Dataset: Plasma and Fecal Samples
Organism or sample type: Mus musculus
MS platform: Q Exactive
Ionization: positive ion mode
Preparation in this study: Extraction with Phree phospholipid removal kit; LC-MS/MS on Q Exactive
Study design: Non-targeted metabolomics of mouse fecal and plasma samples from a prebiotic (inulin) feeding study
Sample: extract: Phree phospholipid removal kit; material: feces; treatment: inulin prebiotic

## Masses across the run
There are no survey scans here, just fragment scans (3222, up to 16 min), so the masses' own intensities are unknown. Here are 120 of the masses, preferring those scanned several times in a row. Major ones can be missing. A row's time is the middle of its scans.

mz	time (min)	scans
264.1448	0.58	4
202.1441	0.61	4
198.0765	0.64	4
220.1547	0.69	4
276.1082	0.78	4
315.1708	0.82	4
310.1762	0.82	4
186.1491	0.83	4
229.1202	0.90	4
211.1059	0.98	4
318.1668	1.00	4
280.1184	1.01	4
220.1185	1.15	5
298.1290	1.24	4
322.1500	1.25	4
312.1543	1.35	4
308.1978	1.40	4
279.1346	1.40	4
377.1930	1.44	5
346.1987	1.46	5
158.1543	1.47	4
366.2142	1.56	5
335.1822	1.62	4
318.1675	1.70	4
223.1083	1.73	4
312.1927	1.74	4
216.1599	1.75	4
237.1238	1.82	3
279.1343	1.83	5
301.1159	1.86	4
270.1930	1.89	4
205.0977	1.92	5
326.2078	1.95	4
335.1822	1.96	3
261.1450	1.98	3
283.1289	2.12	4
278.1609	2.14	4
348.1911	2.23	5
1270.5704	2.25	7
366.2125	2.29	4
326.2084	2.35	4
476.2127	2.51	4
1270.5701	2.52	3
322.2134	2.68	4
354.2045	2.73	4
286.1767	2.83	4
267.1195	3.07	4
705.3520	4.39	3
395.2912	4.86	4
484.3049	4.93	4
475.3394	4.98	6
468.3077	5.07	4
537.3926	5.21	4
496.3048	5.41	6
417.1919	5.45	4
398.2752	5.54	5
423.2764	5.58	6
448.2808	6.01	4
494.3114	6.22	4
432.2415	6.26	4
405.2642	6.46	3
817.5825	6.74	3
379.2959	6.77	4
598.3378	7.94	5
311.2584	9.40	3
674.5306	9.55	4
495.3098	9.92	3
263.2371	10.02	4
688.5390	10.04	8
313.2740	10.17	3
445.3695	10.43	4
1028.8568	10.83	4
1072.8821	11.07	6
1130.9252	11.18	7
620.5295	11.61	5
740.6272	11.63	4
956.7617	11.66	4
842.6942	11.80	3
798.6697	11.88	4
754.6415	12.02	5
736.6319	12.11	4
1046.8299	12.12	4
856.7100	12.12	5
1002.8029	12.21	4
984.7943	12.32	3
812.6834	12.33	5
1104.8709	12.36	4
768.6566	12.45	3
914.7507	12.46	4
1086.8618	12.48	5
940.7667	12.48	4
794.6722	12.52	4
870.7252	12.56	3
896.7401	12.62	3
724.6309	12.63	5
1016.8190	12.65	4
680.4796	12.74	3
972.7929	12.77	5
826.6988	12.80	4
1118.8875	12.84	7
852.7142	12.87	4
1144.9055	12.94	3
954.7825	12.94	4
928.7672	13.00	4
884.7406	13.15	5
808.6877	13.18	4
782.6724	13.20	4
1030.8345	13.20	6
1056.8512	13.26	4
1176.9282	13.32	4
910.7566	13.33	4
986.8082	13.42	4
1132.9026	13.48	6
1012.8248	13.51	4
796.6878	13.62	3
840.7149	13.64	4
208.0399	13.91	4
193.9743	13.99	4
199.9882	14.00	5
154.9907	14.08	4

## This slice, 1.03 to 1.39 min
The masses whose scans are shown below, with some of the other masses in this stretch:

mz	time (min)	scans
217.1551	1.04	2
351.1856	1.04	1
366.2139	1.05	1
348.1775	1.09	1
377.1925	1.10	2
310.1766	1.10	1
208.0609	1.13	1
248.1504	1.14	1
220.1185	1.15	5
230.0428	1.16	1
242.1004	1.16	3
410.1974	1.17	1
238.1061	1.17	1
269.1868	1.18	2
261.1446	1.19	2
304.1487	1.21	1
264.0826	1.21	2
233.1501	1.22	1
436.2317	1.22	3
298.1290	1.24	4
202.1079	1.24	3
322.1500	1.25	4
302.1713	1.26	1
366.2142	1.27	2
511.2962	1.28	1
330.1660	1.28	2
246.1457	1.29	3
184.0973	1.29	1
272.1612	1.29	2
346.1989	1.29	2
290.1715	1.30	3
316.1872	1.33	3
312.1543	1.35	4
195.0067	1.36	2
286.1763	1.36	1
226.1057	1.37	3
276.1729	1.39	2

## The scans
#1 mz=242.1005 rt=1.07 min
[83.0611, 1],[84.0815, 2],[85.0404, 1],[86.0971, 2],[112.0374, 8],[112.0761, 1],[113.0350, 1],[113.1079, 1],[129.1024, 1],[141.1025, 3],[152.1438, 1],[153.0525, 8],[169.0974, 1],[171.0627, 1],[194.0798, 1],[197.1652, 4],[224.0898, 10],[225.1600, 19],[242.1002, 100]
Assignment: Composition C9H17NNaO5+; not identified further.
Fragment ions: 84.0815 C5H10N+; 86.0971 C5H12N+; 112.0374 C3H7NNaO2+; 112.0761 C6H10NO+; 153.0525 C6H10NaO3+ (loss of C3H7NO2); 194.0798 C8H13NNaO3+ (loss of CH4O2); 224.0898 C9H15NNaO4+ (loss of H2O); 242.1002 precursor

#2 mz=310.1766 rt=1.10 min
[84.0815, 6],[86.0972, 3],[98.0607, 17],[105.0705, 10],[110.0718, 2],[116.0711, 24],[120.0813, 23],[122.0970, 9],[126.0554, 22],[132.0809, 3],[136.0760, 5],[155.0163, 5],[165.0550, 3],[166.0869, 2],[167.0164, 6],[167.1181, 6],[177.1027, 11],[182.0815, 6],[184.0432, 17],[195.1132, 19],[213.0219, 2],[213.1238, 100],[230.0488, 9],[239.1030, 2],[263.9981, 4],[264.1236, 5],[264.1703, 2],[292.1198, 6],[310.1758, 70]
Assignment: Likely Pro-Pro-Pro, O=C(O)C1CCCN1C(=O)C1CCCN1C(=O)C1CCCN1 or a close isomer (C15H23N3O4, [M+H]+). Class: Polypeptides.
Fragment ions: 84.0815 C5H10N+; 98.0607 C5H8NO+; 105.0705 C8H9+; 116.0711 C5H10NO2+; 120.0813 C8H10N+; 122.0970 C8H12N+; 126.0554 C6H8NO2+; 136.0760 C8H10NO+; 167.1181 C9H15N2O+; 177.1027 C10H13N2O+; 182.0815 C9H12NO3+; 195.1132 C10H15N2O2+; 213.1238 C10H17N2O3+ (loss of C5H7NO); 264.1236 C14H18NO4+ (loss of CH6N2); 310.1758 precursor

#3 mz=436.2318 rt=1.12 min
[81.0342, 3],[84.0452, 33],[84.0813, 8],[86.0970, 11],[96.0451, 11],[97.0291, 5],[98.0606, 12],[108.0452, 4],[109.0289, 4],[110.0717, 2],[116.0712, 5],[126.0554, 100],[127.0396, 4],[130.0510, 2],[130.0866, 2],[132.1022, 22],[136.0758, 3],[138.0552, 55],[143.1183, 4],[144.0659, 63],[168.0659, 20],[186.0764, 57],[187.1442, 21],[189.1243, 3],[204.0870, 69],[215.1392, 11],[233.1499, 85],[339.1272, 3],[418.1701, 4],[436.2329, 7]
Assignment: Likely formula C18H33N3O9 ([M+H]+, ion C18H34N3O9+).
Ranked candidates for C18H33N3O9 [M+H]+: 0.10 CC(=O)NC1C(OC(C)C(N)C(=O)NC(CC(C)C)C(=O)O)OC(CO)C(O)C1O (in silico); 0.06 CCC(C)C(NC(=O)C(N)C(C)OC1OC(CO)C(O)C(O)C1NC(C)=O)C(=O)O (in silico); 0.84 not listed
Fragment ions: 84.0452 C4H6NO+; 84.0813 C5H10N+; 86.0970 C5H12N+; 96.0451 C5H6NO+; 97.0291 C5H5O2+; 98.0606 C5H8NO+; 108.0452 C6H6NO+; 109.0289 C6H5O2+; 116.0712 C5H10NO2+; 126.0554 C6H8NO2+; 127.0396 C6H7O3+; 132.1022 C6H14NO2+; 138.0552 C7H8NO2+; 143.1183 C7H15N2O+; 144.0659 C6H10NO3+; 168.0659 C8H10NO3+; 186.0764 C8H12NO4+; 187.1442 C9H19N2O2+; 204.0870 C8H14NO5+; 215.1392 C10H19N2O3+; 233.1499 C10H21N2O4+; 436.2329 precursor

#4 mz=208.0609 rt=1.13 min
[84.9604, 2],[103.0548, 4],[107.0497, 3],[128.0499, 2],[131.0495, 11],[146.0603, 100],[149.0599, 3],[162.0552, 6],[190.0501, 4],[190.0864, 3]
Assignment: Composition C10H10NO4+; not identified further.
Fragment ions: 103.0548 C8H7+; 131.0495 C9H7O+ (loss of CH3NO3); 146.0603 C9H8NO+ (loss of CH2O3); 162.0552 C9H8NO2+ (loss of CH2O2)

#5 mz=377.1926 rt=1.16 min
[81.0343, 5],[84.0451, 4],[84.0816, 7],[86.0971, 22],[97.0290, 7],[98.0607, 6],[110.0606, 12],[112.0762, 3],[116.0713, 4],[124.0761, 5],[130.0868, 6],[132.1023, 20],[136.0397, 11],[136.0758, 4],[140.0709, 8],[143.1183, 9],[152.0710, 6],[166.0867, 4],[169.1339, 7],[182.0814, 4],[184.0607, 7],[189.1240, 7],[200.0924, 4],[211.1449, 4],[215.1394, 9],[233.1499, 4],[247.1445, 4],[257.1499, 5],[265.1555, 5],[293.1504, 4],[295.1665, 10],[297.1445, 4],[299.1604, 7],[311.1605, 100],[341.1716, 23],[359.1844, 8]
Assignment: Ion formula probably C16H29N2O8+. Class: Carboxylic acids and derivatives.
Fragment ions: 81.0343 C5H5O+; 84.0451 C4H6NO+; 84.0816 C5H10N+; 86.0971 C5H12N+; 97.0290 C5H5O2+; 98.0607 C5H8NO+; 110.0606 C6H8NO+; 124.0761 C7H10NO+; 130.0868 C6H12NO2+; 132.1023 C6H14NO2+; 136.0397 C7H6NO2+; 136.0758 C8H10NO+; 140.0709 C7H10NO2+; 143.1183 C7H15N2O+; 152.0710 C8H10NO2+; 169.1339 C9H17N2O+; 182.0814 C9H12NO3+; 184.0607 C8H10NO4+; 189.1240 C8H17N2O3+; 200.0924 C9H14NO4+; 211.1449 C11H19N2O2+; 215.1394 C10H19N2O3+; 233.1499 C10H21N2O4+; 257.1499 C12H21N2O4+; 265.1555 C14H21N2O3+; 293.1504 C15H21N2O4+; 295.1665 C15H23N2O4+; 297.1445 C14H21N2O5+; 299.1604 C14H23N2O5+ (loss of C2H6O3); 311.1605 C15H23N2O5+; 341.1716 C16H25N2O6+ (loss of 2 H2O)

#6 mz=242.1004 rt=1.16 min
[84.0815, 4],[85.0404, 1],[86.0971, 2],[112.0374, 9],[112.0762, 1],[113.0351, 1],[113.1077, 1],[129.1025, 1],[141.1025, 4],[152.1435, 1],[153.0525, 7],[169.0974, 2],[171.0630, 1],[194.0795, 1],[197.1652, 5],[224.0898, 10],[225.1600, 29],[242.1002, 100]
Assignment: Composition C9H17NNaO5+; not identified further.

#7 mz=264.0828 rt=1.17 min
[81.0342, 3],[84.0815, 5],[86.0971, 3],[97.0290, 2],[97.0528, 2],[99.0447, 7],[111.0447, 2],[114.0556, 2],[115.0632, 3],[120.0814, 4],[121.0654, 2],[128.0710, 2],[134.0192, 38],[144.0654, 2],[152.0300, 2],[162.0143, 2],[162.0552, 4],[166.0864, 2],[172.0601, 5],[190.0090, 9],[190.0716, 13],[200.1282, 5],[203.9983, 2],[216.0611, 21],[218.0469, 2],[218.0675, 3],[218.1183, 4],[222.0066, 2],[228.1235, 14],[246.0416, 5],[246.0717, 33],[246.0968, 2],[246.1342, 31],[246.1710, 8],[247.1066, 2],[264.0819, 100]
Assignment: Precursor loses H2O to 246.0717. Fragments with one fitting formula: 144.0654 C6H10NO3+, 128.0710 C6H10NO2+, 111.0447 C6H7O2+, 99.0447 C5H7O2+, 84.0815 C5H10N+, 81.0342 C5H5O+.

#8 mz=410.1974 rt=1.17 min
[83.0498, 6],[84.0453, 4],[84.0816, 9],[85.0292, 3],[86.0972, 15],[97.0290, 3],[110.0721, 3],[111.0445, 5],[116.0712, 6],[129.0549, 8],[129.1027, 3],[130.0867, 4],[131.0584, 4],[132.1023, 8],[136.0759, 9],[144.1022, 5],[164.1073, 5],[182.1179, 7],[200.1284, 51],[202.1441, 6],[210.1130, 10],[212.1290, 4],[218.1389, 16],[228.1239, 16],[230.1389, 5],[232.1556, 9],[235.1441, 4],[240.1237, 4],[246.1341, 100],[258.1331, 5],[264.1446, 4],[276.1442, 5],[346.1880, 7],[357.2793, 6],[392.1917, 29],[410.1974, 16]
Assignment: Ranked ion formulas (unconfirmed): C24H28NO5+ 0.70. The first would be C24H27NO5 as [M+H]+. Assuming C24H28NO5+: peaks explained: 258.1331 C12H20NO5+, 246.1341 C11H20NO5+, 230.1389 C11H20NO4+, 228.1239 C11H18NO4+, 218.1389 C10H20NO4+, 212.1290 C11H18NO3+, 210.1130 C11H16NO3+, 202.1441 C10H20NO3+, 200.1284 C10H18NO3+, 182.1179 C10H16NO2+, 164.1073 C10H14NO+, 144.1022 C7H14NO2+, 136.0759 C8H10NO+, 132.1023 C6H14NO2+, 130.0867 C6H12NO2+, 129.0549 C6H9O3+, 116.0712 C5H10NO2+, 111.0445 C6H7O2+, 86.0972 C5H12N+, 84.0816 C5H10N+, 83.0498 C5H7O+.

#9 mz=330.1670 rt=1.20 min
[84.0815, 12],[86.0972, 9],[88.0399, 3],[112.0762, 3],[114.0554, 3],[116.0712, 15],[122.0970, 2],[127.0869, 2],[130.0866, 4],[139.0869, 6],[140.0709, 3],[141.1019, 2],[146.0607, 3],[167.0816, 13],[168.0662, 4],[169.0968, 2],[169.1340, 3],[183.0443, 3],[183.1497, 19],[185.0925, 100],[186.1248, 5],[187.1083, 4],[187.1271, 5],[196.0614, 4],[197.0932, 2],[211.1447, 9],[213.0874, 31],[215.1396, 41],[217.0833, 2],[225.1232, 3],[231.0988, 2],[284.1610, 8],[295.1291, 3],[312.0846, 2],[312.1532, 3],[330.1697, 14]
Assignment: [M+H]+ of C14H23N3O6; a weak lead is Asp-Pro-Val, CC(C)C(NC(=O)C1CCCN1C(=O)C(N)CC(=O)O)C(=O)O or something close to it. Class: Carboxylic acids and derivatives.
Fragment ions: 84.0815 C5H10N+; 86.0972 C5H12N+; 116.0712 C5H10NO2+; 139.0869 C7H11N2O+; 167.0816 C8H11N2O2+; 183.1497 C10H19N2O+; 185.0925 C8H13N2O3+; 186.1248 C8H16N3O2+; 187.1083 C8H15N2O3+; 211.1447 C11H19N2O2+; 213.0874 C9H13N2O4+; 215.1396 C10H19N2O3+; 284.1610 C13H22N3O4+ (loss of CH2O2); 330.1697 precursor

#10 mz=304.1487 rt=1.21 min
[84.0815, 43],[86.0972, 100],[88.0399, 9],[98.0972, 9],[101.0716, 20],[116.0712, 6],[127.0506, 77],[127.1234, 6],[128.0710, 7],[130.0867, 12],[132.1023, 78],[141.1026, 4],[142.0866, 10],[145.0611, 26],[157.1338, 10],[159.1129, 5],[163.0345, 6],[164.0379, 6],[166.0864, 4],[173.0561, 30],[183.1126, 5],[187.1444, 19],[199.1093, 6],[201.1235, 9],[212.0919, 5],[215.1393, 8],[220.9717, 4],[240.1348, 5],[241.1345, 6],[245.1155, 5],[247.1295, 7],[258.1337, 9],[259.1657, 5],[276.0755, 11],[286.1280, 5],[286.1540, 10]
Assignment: Likely formula C12H21N3O6 ([M+H]+, ion C12H22N3O6+).
Ranked candidates for C12H21N3O6 [M+H]+: 0.11 Gly-Asp-Leu, CC(C)CC(NC(=O)C(CC(=O)O)NC(=O)CN)C(=O)O; 0.11 Gly-Asp-Ile, CCC(C)C(NC(=O)C(CC(=O)O)NC(=O)CN)C(=O)O; 0.78 not listed
Fragment ions: 84.0815 C5H10N+; 86.0972 C5H12N+; 88.0399 C3H6NO2+; 98.0972 C6H12N+; 101.0716 C4H9N2O+; 116.0712 C5H10NO2+; 127.0506 C5H7N2O2+; 127.1234 C7H15N2+; 128.0710 C6H10NO2+; 130.0867 C6H12NO2+; 132.1023 C6H14NO2+; 141.1026 C7H13N2O+; 142.0866 C7H12NO2+; 145.0611 C5H9N2O3+; 157.1338 C8H17N2O+; 159.1129 C7H15N2O2+; 163.0345 C4H7N2O5+; 166.0864 C9H12NO2+; 173.0561 C6H9N2O4+; 183.1126 C9H15N2O2+; 187.1444 C9H19N2O2+; 201.1235 C9H17N2O3+; 212.0919 C10H14NO4+ (loss of C2H8N2O2); 215.1393 C10H19N2O3+ (loss of C2H3NO3); 240.1348 C11H18N3O3+ (loss of CH2O2 + H2O); 247.1295 C10H19N2O5+ (loss of C2H3NO)

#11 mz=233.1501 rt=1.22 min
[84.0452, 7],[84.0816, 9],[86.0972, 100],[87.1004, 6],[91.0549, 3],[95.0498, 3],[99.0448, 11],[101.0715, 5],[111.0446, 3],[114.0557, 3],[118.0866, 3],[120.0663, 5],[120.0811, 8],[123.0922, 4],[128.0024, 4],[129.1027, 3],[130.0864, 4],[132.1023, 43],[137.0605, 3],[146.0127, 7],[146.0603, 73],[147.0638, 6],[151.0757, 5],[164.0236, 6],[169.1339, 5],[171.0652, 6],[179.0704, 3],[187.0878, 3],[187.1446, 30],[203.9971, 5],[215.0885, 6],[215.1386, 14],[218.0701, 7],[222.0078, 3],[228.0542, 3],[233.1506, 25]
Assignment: Likely formula C10H20N2O4 ([M+H]+, ion C10H21N2O4+).
Ranked candidates for C10H20N2O4 [M+H]+: 0.14 2-[(3-amino-2-hydroxybutanoyl)amino]-4-methylpentanoic acid, CC(C)CC(NC(=O)C(O)C(C)N)C(=O)O; 0.03 Thr-Ile, CCC(C)C(NC(=O)C(N)C(C)O)C(=O)O; 0.83 not listed
Fragment ions: 84.0452 C4H6NO+; 84.0816 C5H10N+; 86.0972 C5H12N+; 99.0448 C5H7O2+; 101.0715 C4H9N2O+; 120.0663 C4H10NO3+; 120.0811 C8H10N+; 132.1023 C6H14NO2+; 151.0757 C9H11O2+; 169.1339 C9H17N2O+ (loss of CH2O2 + H2O); 187.1446 C9H19N2O2+ (loss of CH2O2); 215.1386 C10H19N2O3+ (loss of H2O); 233.1506 precursor

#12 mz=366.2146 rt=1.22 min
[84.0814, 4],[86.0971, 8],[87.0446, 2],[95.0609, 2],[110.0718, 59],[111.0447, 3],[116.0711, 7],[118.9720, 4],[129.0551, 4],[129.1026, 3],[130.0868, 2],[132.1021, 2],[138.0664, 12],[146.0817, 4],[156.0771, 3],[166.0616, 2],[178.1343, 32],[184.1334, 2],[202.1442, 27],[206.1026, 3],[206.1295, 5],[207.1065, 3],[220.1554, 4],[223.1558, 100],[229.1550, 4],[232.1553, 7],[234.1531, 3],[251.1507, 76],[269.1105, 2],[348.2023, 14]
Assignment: Ranked ion formulas (unconfirmed): C17H28N5O4+ 0.78. The first would be C17H27N5O4 as [M+H]+. Assuming C17H28N5O4+: assigned product ions: 348.2023 C17H26N5O3+, 251.1507 C12H19N4O2+, 223.1558 C11H19N4O+, 206.1295 C11H16N3O+, 202.1442 C10H20NO3+, 178.1343 C10H16N3+, 138.0664 C6H8N3O+, 116.0711 C5H10NO2+, 110.0718 C5H8N3+, 86.0971 C5H12N+, 84.0814 C5H10N+.

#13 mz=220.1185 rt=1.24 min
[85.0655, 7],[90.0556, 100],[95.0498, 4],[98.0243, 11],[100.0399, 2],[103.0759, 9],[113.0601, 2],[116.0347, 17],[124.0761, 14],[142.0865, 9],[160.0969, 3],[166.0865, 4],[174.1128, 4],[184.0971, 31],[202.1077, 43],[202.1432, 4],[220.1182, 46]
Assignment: Neutral formula C9H17NO5 ([M+H]+); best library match pantothenic acid, SMILES CC(C)(CO)C(O)C(=O)NCCC(=O)O. Isomers are not excluded.
Fragment ions: 85.0655 C5H9O+; 90.0556 C3H8NO2+; 95.0498 C6H7O+; 98.0243 C4H4NO2+; 100.0399 C4H6NO2+; 103.0759 C5H11O2+; 113.0601 C6H9O2+; 116.0347 C4H6NO3+; 124.0761 C7H10NO+; 142.0865 C7H12NO2+ (loss of C2H6O3); 160.0969 C7H14NO3+ (loss of C2H4O2); 166.0865 C9H12NO2+ (loss of 3 H2O); 174.1128 C8H16NO3+ (loss of CH2O2); 184.0971 C9H14NO3+ (loss of 2 H2O); 202.1077 C9H16NO4+ (loss of H2O); 220.1182 precursor

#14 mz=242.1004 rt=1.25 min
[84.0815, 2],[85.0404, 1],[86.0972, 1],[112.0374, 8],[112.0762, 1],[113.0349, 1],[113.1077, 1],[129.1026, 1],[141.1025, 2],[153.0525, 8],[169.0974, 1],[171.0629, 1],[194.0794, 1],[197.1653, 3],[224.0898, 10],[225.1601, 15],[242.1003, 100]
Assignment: Appears at about the same time as scan 13, and the two masses fit one molecule, C9H17NO5, as [M+H]+ there and [M+Na]+ here. [M+Na]+ of C9H17NO5, probably pantothenic acid, CC(C)(CO)C(O)C(=O)NCCC(=O)O.
Ranked candidates for C9H17NO5 [M+Na]+: 0.77 pantothenic acid, CC(C)(CO)C(O)C(=O)NCCC(=O)O; 0.06 3-[(2,4-dihydroxy-4-methylpentanoyl)amino]propanoic acid, CC(C)(O)CC(O)C(=O)NCCC(=O)O; 0.05 CC(C)(CO)C(O)C(=O)OCCC(N)=O; 0.12 not listed
Fragment ions: 84.0815 C5H10N+; 86.0972 C5H12N+; 112.0374 C3H7NNaO2+; 112.0762 C6H10NO+; 153.0525 C6H10NaO3+ (loss of C3H7NO2); 171.0629 C6H12NaO4+ (loss of C3H5NO); 224.0898 C9H15NNaO4+ (loss of H2O); 242.1003 precursor

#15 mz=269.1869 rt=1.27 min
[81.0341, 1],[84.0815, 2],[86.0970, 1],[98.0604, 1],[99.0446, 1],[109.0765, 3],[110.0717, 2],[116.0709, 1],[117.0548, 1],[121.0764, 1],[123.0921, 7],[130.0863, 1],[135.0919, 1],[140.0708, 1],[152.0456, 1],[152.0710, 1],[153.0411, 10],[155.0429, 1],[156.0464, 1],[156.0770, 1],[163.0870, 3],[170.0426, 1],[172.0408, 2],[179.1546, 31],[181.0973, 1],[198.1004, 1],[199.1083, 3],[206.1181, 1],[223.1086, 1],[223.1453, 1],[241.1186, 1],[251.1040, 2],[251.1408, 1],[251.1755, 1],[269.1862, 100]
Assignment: Fragments with one fitting formula: 123.0921 C7H11N2+, 109.0765 C6H9N2+, 84.0815 C5H10N+.

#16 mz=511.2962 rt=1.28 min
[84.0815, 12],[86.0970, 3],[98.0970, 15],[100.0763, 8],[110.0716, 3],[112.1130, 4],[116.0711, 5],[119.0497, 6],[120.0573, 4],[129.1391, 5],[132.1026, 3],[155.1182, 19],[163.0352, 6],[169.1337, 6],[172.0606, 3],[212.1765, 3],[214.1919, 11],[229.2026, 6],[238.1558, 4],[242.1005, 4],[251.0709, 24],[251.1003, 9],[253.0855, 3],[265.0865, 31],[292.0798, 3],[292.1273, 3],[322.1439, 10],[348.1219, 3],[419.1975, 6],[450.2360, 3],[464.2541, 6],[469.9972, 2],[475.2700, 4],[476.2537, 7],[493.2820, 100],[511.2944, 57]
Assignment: Fragments with one fitting formula: 155.1182 C8H15N2O+, 100.0763 C5H10NO+, 98.0970 C6H12N+, 84.0815 C5H10N+.

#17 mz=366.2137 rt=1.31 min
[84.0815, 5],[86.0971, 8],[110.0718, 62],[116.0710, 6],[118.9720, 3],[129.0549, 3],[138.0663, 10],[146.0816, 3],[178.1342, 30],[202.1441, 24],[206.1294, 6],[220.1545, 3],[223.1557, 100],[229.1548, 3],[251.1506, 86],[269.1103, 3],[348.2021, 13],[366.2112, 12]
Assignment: Ranked ion formulas (unconfirmed): C17H28N5O4+ 0.58. The first would be C17H27N5O4 as [M+H]+. Assuming C17H28N5O4+: assigned product ions: 348.2021 C17H26N5O3+, 251.1506 C12H19N4O2+, 223.1557 C11H19N4O+, 206.1294 C11H16N3O+, 202.1441 C10H20NO3+, 178.1342 C10H16N3+, 138.0663 C6H8N3O+, 116.0710 C5H10NO2+, 110.0718 C5H8N3+, 86.0971 C5H12N+, 84.0815 C5H10N+.

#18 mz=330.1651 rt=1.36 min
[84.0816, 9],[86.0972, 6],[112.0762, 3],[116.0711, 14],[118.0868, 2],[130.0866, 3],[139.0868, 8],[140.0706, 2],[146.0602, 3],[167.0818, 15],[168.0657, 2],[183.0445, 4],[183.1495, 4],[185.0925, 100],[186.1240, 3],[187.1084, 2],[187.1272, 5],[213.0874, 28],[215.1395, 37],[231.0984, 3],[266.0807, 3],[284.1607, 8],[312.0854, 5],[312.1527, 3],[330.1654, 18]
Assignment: [M+H]+ of C14H23N3O6; a weak lead is Asp-Pro-Val, CC(C)C(NC(=O)C1CCCN1C(=O)C(N)CC(=O)O)C(=O)O or something close to it.
Fragment ions: 84.0816 C5H10N+; 86.0972 C5H12N+; 116.0711 C5H10NO2+; 139.0868 C7H11N2O+; 167.0818 C8H11N2O2+; 185.0925 C8H13N2O3+; 213.0874 C9H13N2O4+; 215.1395 C10H19N2O3+; 284.1607 C13H22N3O4+ (loss of CH2O2); 330.1654 precursor

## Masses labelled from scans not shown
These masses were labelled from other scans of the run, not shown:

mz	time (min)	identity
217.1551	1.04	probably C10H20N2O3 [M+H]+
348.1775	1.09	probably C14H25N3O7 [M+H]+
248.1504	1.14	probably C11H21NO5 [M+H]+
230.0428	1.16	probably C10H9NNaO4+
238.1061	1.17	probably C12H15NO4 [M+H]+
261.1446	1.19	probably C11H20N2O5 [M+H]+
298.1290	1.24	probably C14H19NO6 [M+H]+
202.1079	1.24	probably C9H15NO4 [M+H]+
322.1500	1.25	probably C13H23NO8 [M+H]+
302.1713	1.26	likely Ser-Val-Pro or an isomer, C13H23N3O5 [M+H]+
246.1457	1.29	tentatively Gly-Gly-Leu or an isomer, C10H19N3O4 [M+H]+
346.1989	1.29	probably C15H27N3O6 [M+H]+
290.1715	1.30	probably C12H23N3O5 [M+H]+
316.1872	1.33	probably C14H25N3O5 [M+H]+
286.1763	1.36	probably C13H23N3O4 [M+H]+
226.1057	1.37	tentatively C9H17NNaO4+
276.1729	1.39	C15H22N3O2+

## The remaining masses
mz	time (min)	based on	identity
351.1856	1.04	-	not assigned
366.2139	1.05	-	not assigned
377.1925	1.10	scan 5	tentatively C16H29N2O8+
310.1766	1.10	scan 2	likely Pro-Pro-Pro or an isomer, C15H23N3O4 [M+H]+
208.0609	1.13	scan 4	C10H10NO4+
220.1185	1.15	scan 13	putatively pantothenic acid, C9H17NO5 [M+H]+
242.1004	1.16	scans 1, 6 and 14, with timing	probably [M+Na]+ of the molecule that gives 220.1185 (putatively pantothenic acid)
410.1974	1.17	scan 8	not assigned
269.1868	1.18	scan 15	not assigned
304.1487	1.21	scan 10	probably C12H21N3O6 [M+H]+
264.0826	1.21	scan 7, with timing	probably [M+2Na-H]+ of the molecule that gives 220.1185 (putatively pantothenic acid)
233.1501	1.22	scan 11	probably C10H20N2O4 [M+H]+
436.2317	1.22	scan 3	probably C18H33N3O9 [M+H]+
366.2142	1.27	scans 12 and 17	not assigned
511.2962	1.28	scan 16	not assigned
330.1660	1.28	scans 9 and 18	tentatively Asp-Pro-Val or an isomer, C14H23N3O6 [M+H]+
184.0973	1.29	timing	probably [M+H-H2O]+ of the molecule that gives 202.1079 (C9H15NO4)
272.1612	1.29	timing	probably [M+H-H2O]+ of the molecule that gives 290.1715 (C12H23N3O5)
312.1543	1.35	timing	probably [M+Na]+ of the molecule that gives 290.1715 (C12H23N3O5)
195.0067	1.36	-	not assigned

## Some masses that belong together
- At 1.15 min, 3 masses probably come from one molecule, putatively pantothenic acid (C9H17NO5): 220.1185 [M+H]+, 242.1004 [M+Na]+ and 264.0826 [M+2Na-H]+.
- At 1.24 min, 2 masses probably come from one molecule, C9H15NO4: 202.1079 [M+H]+ and 184.0973 [M+H-H2O]+.
- At 1.30 min, 3 masses probably come from one molecule, C12H23N3O5: 290.1715 [M+H]+, 312.1543 [M+Na]+ and 272.1612 [M+H-H2O]+.